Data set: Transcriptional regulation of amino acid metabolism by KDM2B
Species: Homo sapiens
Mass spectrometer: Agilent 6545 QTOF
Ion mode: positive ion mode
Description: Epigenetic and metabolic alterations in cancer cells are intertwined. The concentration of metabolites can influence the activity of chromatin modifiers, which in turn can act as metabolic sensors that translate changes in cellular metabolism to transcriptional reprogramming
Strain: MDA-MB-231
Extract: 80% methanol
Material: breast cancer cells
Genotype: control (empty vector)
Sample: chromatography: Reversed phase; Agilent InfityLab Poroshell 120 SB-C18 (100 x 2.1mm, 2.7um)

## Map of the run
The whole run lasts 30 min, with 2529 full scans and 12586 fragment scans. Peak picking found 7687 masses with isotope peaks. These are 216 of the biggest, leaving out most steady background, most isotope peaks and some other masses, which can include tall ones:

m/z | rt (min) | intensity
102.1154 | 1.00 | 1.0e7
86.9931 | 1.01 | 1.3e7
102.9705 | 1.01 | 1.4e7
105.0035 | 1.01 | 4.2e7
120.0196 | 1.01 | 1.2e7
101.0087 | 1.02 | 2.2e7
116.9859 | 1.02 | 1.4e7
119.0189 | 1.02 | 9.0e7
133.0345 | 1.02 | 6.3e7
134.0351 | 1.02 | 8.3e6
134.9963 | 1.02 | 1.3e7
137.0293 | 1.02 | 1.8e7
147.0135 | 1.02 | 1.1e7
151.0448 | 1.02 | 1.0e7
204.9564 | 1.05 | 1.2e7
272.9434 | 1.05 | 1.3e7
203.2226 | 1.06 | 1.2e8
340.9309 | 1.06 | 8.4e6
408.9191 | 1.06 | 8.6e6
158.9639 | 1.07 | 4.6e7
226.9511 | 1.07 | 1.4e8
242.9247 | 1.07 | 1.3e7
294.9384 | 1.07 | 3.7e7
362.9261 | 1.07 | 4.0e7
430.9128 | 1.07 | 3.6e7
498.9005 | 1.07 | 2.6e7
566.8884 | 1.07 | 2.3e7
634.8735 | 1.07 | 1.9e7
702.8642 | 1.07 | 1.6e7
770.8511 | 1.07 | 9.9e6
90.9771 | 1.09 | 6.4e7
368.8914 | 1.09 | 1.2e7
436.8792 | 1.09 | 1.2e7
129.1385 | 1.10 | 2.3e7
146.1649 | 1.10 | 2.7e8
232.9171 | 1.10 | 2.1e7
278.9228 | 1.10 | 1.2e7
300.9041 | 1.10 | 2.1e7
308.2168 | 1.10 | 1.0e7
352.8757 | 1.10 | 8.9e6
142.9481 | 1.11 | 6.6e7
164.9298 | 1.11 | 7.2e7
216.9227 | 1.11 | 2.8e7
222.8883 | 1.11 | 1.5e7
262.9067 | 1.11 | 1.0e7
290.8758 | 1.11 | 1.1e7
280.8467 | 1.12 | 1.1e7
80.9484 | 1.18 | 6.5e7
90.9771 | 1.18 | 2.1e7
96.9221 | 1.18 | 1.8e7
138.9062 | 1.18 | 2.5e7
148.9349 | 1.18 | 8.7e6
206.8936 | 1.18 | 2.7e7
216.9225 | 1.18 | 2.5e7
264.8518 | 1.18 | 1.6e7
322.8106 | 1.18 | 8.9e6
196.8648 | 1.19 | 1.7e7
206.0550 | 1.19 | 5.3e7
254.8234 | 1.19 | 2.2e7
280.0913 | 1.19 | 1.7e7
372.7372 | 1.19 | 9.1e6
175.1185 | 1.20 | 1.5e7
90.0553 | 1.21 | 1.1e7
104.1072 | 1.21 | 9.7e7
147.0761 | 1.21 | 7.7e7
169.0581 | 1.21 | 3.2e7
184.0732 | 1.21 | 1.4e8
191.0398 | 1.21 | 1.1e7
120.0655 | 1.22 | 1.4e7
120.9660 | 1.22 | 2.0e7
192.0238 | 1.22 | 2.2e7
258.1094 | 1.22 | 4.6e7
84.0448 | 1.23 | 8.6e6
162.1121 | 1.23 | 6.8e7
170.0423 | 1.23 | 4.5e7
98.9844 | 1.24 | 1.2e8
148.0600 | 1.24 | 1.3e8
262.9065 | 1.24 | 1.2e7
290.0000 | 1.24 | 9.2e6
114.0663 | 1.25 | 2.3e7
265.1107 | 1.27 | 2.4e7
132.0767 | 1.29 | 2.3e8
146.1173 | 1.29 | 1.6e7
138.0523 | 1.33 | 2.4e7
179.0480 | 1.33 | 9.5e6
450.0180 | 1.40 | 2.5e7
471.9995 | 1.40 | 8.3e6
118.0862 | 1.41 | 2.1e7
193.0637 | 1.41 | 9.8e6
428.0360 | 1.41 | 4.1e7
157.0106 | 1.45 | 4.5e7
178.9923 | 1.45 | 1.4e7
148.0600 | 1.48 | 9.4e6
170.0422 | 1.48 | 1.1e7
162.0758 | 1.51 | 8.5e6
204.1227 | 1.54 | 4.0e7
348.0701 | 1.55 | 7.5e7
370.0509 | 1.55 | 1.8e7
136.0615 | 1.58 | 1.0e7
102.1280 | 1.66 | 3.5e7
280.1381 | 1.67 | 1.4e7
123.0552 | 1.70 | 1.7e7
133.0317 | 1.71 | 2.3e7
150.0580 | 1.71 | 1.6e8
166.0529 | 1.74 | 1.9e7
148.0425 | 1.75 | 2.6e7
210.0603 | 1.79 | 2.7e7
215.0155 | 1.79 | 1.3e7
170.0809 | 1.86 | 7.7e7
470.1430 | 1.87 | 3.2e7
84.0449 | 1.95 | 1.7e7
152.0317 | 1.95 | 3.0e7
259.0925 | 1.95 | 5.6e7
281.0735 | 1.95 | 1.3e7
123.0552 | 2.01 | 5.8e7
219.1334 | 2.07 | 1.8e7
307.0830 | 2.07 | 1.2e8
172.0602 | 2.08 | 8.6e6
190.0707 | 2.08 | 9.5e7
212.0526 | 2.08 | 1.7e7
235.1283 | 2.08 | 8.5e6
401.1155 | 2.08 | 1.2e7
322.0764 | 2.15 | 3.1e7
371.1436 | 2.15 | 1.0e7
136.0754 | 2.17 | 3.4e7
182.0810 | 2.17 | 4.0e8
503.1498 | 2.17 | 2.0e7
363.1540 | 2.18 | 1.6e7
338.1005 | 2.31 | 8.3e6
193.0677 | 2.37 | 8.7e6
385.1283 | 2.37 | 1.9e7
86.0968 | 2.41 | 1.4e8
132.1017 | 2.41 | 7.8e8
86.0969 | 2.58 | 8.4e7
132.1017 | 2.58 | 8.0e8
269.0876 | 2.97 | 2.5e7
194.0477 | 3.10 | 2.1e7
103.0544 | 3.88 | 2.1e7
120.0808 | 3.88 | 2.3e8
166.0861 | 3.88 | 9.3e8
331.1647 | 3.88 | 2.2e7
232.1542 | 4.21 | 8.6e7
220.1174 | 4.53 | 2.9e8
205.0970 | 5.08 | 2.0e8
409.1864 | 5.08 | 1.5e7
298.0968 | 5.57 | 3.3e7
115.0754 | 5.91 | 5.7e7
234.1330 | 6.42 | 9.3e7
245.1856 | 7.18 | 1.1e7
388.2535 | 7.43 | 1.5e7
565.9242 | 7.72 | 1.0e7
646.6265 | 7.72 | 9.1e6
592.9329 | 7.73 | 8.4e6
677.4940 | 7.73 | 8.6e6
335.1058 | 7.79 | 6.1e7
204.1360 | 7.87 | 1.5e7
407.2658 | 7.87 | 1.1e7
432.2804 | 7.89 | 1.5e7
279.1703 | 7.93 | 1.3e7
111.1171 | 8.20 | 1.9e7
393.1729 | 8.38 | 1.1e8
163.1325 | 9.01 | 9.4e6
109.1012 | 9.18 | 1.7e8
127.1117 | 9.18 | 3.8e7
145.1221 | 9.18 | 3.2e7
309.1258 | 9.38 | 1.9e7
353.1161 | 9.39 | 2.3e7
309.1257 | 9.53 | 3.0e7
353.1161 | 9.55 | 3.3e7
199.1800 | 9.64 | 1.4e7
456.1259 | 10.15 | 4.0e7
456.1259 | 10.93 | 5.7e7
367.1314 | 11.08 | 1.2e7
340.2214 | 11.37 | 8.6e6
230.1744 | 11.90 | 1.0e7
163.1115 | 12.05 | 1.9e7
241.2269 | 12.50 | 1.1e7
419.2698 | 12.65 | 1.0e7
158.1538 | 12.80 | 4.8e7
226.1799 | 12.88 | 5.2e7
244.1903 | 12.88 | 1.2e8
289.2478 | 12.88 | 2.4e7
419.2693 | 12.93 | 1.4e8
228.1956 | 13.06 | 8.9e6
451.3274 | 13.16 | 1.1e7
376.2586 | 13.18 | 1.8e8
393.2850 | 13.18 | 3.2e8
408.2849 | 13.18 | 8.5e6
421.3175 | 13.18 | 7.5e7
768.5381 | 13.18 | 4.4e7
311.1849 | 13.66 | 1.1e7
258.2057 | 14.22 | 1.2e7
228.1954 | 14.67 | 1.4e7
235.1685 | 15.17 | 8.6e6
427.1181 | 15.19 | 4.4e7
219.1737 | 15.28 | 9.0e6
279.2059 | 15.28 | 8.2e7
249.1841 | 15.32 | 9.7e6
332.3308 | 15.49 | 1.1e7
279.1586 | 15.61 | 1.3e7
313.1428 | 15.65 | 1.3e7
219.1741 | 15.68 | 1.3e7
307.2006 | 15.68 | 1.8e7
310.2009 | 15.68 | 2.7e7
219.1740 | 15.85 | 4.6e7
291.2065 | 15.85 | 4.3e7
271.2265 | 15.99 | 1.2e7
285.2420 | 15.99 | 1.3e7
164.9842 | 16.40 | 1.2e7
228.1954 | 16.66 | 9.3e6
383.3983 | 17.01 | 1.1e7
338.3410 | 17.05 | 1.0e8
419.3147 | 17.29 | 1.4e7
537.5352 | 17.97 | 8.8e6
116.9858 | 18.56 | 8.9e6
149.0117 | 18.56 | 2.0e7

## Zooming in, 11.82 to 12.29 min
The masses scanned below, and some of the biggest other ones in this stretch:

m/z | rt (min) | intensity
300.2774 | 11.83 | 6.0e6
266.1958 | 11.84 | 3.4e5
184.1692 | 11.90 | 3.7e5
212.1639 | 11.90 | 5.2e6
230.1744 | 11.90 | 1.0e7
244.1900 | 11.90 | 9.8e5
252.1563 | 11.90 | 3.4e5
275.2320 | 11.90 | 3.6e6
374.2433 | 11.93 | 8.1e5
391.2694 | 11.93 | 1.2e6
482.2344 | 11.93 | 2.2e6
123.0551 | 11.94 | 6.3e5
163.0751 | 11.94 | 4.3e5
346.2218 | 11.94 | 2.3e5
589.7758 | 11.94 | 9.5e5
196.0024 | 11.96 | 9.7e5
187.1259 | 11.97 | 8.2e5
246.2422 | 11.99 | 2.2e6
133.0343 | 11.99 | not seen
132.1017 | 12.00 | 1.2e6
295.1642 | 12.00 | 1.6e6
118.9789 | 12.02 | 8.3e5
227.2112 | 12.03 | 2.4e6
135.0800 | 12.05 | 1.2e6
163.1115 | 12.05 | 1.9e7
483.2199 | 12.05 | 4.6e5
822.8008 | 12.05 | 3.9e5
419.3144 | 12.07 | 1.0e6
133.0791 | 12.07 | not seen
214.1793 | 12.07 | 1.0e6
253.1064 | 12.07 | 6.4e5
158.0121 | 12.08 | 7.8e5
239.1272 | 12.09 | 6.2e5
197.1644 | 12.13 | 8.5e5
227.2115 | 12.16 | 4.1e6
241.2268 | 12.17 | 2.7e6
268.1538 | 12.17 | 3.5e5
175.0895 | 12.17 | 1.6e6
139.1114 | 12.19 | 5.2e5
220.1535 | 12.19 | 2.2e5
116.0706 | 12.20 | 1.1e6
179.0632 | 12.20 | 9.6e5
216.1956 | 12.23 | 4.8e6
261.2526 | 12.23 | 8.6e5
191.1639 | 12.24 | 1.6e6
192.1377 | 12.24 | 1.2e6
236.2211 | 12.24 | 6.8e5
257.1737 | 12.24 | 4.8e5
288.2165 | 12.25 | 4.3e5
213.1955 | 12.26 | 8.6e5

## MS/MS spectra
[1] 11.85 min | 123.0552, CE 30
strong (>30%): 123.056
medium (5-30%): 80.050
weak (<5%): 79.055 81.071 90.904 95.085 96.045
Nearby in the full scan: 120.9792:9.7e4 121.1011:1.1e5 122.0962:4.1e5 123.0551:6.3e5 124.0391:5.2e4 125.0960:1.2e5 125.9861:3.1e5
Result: Likely Nicotinamide, NC(=O)c1cccnc1 (C6H6N2O, [M+H]+). Class: Pyridines and derivatives.
Annotated peaks:
  80.050 C5H6N+ (HNCO lost)
  96.045 C5H6NO+ (HCN lost)
  123.056 C6H7N2O+ precursor
Structure candidates for C6H6N2O [M+H]+, most likely first:
  Nicotinamide, NC(=O)c1cccnc1: 0.88
  Isonicotinamide, NC(=O)c1ccncc1: 0.06
  other: 0.06

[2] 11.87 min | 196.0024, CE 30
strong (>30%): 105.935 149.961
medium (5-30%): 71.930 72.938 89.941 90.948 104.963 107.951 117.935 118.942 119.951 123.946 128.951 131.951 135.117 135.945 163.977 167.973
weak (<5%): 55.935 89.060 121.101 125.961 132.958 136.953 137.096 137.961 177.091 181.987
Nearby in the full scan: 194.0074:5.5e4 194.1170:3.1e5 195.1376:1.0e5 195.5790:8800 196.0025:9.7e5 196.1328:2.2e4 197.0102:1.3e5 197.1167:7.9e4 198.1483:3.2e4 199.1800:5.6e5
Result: Likely inorganic or metal-containing ion.

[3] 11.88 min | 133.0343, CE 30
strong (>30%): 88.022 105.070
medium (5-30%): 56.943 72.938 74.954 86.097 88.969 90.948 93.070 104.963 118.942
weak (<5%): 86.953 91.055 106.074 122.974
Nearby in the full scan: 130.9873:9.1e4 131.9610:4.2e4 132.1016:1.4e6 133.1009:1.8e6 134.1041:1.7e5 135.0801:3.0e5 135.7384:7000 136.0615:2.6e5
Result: Formula: undetermined. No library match.

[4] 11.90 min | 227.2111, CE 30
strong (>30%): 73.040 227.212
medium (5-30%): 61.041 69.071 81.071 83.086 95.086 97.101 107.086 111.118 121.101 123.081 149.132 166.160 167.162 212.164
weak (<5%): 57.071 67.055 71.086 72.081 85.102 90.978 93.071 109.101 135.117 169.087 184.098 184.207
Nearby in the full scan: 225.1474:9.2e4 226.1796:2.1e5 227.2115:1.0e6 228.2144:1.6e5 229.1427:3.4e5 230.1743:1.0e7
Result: Tentative composition C13H27N2O+.
Annotated peaks:
  69.071 C5H9+
  73.040 C2H5N2O+
  81.071 C6H9+
  83.086 C6H11+
  93.071 C7H9+
  95.086 C7H11+
  97.101 C7H13+
  107.086 C8H11+
  109.101 C8H13+
  111.118 C8H15+
  121.101 C9H13+
  123.081 C8H11O+
  149.132 C11H17+
  166.160 C11H20N+ (C2H7NO lost)
  227.212 C13H27N2O+ precursor

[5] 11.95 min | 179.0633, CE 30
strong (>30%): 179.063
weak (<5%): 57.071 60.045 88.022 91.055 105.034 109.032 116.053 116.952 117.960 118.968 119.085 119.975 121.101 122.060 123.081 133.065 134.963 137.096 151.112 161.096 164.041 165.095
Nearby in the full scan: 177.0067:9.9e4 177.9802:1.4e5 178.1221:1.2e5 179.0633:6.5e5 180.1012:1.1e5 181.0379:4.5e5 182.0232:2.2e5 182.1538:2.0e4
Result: By mass alone: 91.055 C7H7+. Often a marker: 91.055 (benzyl or tropylium); isomers are possible. Formula: undetermined. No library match.

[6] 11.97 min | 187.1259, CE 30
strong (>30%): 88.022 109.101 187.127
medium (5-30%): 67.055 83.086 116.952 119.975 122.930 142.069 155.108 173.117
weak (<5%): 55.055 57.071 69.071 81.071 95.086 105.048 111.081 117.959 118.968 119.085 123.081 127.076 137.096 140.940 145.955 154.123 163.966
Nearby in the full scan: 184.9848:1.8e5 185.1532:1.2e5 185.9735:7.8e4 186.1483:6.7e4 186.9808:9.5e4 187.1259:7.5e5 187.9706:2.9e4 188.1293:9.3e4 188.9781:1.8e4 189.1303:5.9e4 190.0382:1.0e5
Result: Tentatively 3-cyclohexyl-1,1-dimethylthiourea, CN(C)C(=S)NC1CCCCC1 (C9H18N2S, [M+H]+).
Annotated peaks:
  57.071 C4H9+
  67.055 C5H7+
  83.086 C6H11+
  88.022 C3H6NS+ (C6H13N lost)
  95.086 C7H11+ (C2H8N2S lost)
  105.048 C3H9N2S+ (C6H10 lost)
  109.101 C8H13+ (CH6N2S lost)
  142.069 C7H12NS+ (C2H7N lost)
  187.127 C9H19N2S+ precursor
Structure candidates for C9H18N2S [M+H]+, most likely first:
  3-cyclohexyl-1,1-dimethylthiourea, CN(C)C(=S)NC1CCCCC1: 0.59
  other: 0.41

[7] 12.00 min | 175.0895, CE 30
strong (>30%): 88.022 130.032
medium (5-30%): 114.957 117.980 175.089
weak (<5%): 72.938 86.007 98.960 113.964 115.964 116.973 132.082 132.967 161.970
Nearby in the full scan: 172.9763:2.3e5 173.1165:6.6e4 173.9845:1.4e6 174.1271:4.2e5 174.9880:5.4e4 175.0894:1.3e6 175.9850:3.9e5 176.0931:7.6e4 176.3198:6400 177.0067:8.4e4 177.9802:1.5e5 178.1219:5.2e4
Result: C7H15N2OS+; most likely C7H14N2OS as [M+H]+. No structure assigned.
Annotated peaks:
  88.022 C3H6NS+ (C4H9NO lost)
  130.032 C5H8NOS+ (C2H7N lost)
  175.089 C7H15N2OS+ precursor
Structure candidates for C7H14N2OS [M+H]+, most likely first:
  N,N-dimethylmorpholine-4-carbothioamide, CN(C)C(=S)N1CCOCC1: 0.37
  other: 0.63

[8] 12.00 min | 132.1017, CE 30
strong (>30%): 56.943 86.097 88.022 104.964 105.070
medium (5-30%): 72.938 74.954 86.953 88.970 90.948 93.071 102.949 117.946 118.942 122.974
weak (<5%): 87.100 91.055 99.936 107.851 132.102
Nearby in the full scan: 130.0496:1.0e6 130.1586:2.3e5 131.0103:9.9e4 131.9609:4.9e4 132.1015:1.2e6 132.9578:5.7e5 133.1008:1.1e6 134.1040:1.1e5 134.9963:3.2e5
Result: The ion is C6H14NO2+. Some main peaks are unassigned, so the spectrum may be mixed.

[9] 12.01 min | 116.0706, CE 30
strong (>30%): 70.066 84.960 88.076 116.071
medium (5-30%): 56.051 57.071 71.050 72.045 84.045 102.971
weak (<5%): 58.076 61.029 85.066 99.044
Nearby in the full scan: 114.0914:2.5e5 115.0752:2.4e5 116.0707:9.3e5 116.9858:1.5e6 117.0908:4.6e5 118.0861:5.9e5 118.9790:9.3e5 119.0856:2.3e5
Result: C5H10NO2+; most likely C5H9NO2 as [M+H]+. No structure assigned. This scan alone may not settle the call.
Annotated peaks:
  56.051 C3H6N+ (C2H4O2 lost)
  57.071 C4H9+ (CHNO2 lost)
  70.066 C4H8N+ (CH2O2 lost)
  71.050 C4H7O+ (CH3NO lost)
  72.045 C3H6NO+ (C2H4O lost)
  84.045 C4H6NO+ (CH4O lost)
  88.076 C4H10NO+ (CO lost)
  116.071 C5H10NO2+ precursor

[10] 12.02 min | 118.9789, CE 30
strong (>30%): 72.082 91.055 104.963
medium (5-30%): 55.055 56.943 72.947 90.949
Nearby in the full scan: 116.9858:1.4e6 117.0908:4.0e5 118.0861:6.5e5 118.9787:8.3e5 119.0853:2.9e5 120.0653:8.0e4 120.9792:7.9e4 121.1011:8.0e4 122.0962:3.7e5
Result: Likely inorganic or metal-containing ion. This scan alone may not settle the call.

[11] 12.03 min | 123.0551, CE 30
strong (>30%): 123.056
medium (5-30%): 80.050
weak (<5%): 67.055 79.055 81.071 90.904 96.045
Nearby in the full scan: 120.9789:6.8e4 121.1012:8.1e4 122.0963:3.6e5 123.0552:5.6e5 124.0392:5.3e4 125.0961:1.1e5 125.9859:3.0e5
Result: Likely Nicotinamide, NC(=O)c1cccnc1 (C6H6N2O, [M+H]+). Class: Pyridines and derivatives.
Annotated peaks:
  67.055 C5H7+ (CN2O lost)
  80.050 C5H6N+ (HNCO lost)
  96.045 C5H6NO+ (HCN lost)
  123.056 C6H7N2O+ precursor
Structure candidates for C6H6N2O [M+H]+, most likely first:
  Nicotinamide, NC(=O)c1cccnc1: 0.88
  Isonicotinamide, NC(=O)c1ccncc1: 0.06
  other: 0.06

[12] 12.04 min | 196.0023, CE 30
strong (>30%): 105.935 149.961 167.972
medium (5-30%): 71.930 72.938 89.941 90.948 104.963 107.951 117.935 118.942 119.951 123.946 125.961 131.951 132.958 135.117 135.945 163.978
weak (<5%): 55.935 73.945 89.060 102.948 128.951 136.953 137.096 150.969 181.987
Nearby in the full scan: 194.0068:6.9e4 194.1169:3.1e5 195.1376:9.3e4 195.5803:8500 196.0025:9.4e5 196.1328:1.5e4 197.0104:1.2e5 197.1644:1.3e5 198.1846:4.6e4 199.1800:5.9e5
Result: Likely inorganic or metal-containing ion.

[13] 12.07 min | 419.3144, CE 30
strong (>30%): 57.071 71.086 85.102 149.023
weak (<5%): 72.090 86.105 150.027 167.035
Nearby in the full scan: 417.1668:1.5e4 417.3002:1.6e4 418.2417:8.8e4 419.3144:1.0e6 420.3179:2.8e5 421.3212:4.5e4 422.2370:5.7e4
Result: The ion is C26H43O4+. This scan alone may not settle the call.
Annotated peaks:
  57.071 C4H9+
  71.086 C5H11+
  85.102 C6H13+
Structure candidates for C26H42O4 [M+H]+, most likely first:
  Diisononyl phthalate, CC(C)CCCCCCOC(=O)c1ccccc1C(=O)OCCCCCCC(C)C: 0.07
  Octyl decyl phthalate, CCCCCCCCCCOC(=O)c1ccccc1C(=O)OCCCCCCCC: 0.03
  Maxacalcitol, C=C1C(=CC=C2CCCC3(C)C2CCC3C(C)OCCC(C)(C)O)CC(O)CC1O: 0.03
  other: 0.87

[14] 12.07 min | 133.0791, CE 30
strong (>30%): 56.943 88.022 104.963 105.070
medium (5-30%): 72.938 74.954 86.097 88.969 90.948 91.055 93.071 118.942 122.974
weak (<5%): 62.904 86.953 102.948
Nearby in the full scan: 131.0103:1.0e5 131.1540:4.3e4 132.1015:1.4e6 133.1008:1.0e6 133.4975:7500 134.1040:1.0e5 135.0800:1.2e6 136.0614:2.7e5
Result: Tentative composition C5H13N2S+. Some main peaks are unassigned, so the spectrum may be mixed.

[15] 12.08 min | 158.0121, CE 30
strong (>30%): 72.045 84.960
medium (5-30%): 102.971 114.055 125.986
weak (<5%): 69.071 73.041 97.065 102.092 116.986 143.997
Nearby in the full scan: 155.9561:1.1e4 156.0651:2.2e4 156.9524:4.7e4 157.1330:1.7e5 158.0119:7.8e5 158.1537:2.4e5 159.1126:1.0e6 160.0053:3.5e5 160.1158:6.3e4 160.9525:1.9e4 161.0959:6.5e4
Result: Formula: undetermined. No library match.

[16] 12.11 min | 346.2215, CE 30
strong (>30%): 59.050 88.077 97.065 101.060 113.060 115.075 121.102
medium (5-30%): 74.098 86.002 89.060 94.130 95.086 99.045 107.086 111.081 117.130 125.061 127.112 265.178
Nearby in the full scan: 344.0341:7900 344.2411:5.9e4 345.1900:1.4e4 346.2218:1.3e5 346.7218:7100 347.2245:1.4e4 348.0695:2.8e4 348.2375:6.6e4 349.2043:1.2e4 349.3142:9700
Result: Tentative composition C17H32NO6+. This scan alone may not settle the call.
Annotated peaks:
  59.050 C3H7O+
  89.060 C4H9O2+
  95.086 C7H11+
  97.065 C6H9O+
  99.045 C5H7O2+
  101.060 C5H9O2+
  107.086 C8H11+
  111.081 C7H11O+
  113.060 C6H9O2+
  115.075 C6H11O2+
  121.102 C9H13+
  125.061 C7H9O2+
  127.112 C8H15O+

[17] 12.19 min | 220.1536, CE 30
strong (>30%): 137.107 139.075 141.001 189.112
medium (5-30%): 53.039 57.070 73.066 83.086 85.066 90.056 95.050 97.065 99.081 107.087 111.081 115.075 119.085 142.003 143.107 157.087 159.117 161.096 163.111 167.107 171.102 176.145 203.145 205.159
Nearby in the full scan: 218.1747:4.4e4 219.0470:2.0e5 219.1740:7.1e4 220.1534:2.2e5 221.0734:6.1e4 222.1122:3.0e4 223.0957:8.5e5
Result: C10H22NO4+; most likely C10H18O4 as [M+NH4]+. No structure assigned.
Annotated peaks:
  53.039 C4H5+
  57.070 C4H9+
  73.066 C4H9O+
  83.086 C6H11+
  85.066 C5H9O+
  95.050 C6H7O+
  97.065 C6H9O+
  99.081 C6H11O+
  107.087 C8H11+
  111.081 C7H11O+
  115.075 C6H11O2+
  119.085 C9H11+
  139.075 C8H11O2+
  143.107 C8H15O2+ (C2H7NO2 lost)
  157.087 C8H13O3+
  167.107 C10H15O2+ (2 H2O + NH3 lost)
  171.102 C9H15O3+
  189.112 C9H17O4+ (CH5N lost)

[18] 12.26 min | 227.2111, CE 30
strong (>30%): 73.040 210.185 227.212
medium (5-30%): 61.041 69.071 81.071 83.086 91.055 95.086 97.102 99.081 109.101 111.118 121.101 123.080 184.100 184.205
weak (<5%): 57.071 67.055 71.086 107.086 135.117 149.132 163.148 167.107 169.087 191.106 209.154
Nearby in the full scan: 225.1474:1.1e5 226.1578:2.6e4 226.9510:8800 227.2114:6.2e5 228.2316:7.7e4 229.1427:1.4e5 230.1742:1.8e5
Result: The ion is C13H27N2O+.
Annotated peaks:
  57.071 C4H9+
  67.055 C5H7+
  69.071 C5H9+
  71.086 C5H11+
  73.040 C2H5N2O+
  81.071 C6H9+
  83.086 C6H11+
  91.055 C7H7+
  95.086 C7H11+
  97.102 C7H13+
  99.081 C6H11O+
  107.086 C8H11+
  109.101 C8H13+
  111.118 C8H15+
  121.101 C9H13+
  123.080 C8H11O+
  210.185 C13H24NO+ (NH3 lost)
  227.212 C13H27N2O+ precursor

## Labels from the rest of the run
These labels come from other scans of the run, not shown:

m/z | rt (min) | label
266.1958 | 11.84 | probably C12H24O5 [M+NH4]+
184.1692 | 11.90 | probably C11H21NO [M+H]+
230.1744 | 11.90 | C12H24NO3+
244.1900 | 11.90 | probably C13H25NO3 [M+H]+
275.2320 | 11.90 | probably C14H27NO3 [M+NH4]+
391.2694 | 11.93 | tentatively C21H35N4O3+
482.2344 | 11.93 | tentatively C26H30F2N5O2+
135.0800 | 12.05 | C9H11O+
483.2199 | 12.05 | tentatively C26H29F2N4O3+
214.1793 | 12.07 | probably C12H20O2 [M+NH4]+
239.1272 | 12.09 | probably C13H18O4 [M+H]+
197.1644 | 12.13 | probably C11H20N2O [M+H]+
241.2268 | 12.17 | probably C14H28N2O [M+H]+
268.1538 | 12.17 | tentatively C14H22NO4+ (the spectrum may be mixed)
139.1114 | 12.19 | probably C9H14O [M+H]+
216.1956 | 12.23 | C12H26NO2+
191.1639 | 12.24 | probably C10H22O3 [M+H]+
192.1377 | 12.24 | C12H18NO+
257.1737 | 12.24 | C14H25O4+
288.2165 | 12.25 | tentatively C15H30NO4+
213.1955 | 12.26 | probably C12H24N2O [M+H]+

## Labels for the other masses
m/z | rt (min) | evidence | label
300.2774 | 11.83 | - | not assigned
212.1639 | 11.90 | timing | probably [M+H-H2O]+ of the molecule that gives 230.1744 (C12H23NO3)
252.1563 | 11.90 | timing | probably [M+Na]+ of the molecule that gives 230.1744 (C12H23NO3)
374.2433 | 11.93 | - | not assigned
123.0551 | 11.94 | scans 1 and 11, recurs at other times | likely Nicotinamide, C6H6N2O [M+H]+ (perhaps background, or a peak's tail)
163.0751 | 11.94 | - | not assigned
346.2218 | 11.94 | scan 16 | tentatively C17H32NO6+
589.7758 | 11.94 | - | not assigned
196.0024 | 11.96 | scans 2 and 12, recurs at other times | probably an inorganic or metal-containing ion (perhaps background, or a peak's tail)
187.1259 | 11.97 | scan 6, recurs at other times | tentatively 3-cyclohexyl-1,1-dimethylthiourea, C9H18N2S [M+H]+ (perhaps background, or a peak's tail)
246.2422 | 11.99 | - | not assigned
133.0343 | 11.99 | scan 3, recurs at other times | not assigned (perhaps background, or a peak's tail)
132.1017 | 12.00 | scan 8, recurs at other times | probably C6H14NO2+ (the spectrum may be mixed) (perhaps background, or a peak's tail)
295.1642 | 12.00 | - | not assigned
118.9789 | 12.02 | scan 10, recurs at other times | probably an inorganic or metal-containing ion (perhaps background, or a peak's tail)
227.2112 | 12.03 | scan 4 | tentatively C13H27N2O+
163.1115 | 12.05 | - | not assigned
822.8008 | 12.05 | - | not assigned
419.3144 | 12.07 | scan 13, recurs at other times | probably C26H43O4+ (perhaps background, or a peak's tail)
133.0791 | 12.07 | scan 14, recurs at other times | tentatively C5H13N2S+ (the spectrum may be mixed) (not in the survey scan, so doubtful) (perhaps background, or a peak's tail)
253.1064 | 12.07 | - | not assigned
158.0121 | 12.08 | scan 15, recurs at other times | not assigned (perhaps background, or a peak's tail)
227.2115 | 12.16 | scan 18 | C13H27N2O+
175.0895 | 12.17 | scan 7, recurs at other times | probably C7H14N2OS [M+H]+ (perhaps background, or a peak's tail)
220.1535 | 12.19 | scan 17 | probably C10H18O4 [M+NH4]+
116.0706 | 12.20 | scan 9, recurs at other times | probably C5H9NO2 [M+H]+ (perhaps background, or a peak's tail)
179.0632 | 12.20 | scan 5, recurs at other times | not assigned (perhaps background, or a peak's tail)
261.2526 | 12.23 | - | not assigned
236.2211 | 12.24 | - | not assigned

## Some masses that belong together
- At 11.90 min, 3 masses probably come from one molecule, C12H23NO3: 230.1744 [M+H]+, 252.1563 [M+Na]+ and 212.1639 [M+H-H2O]+.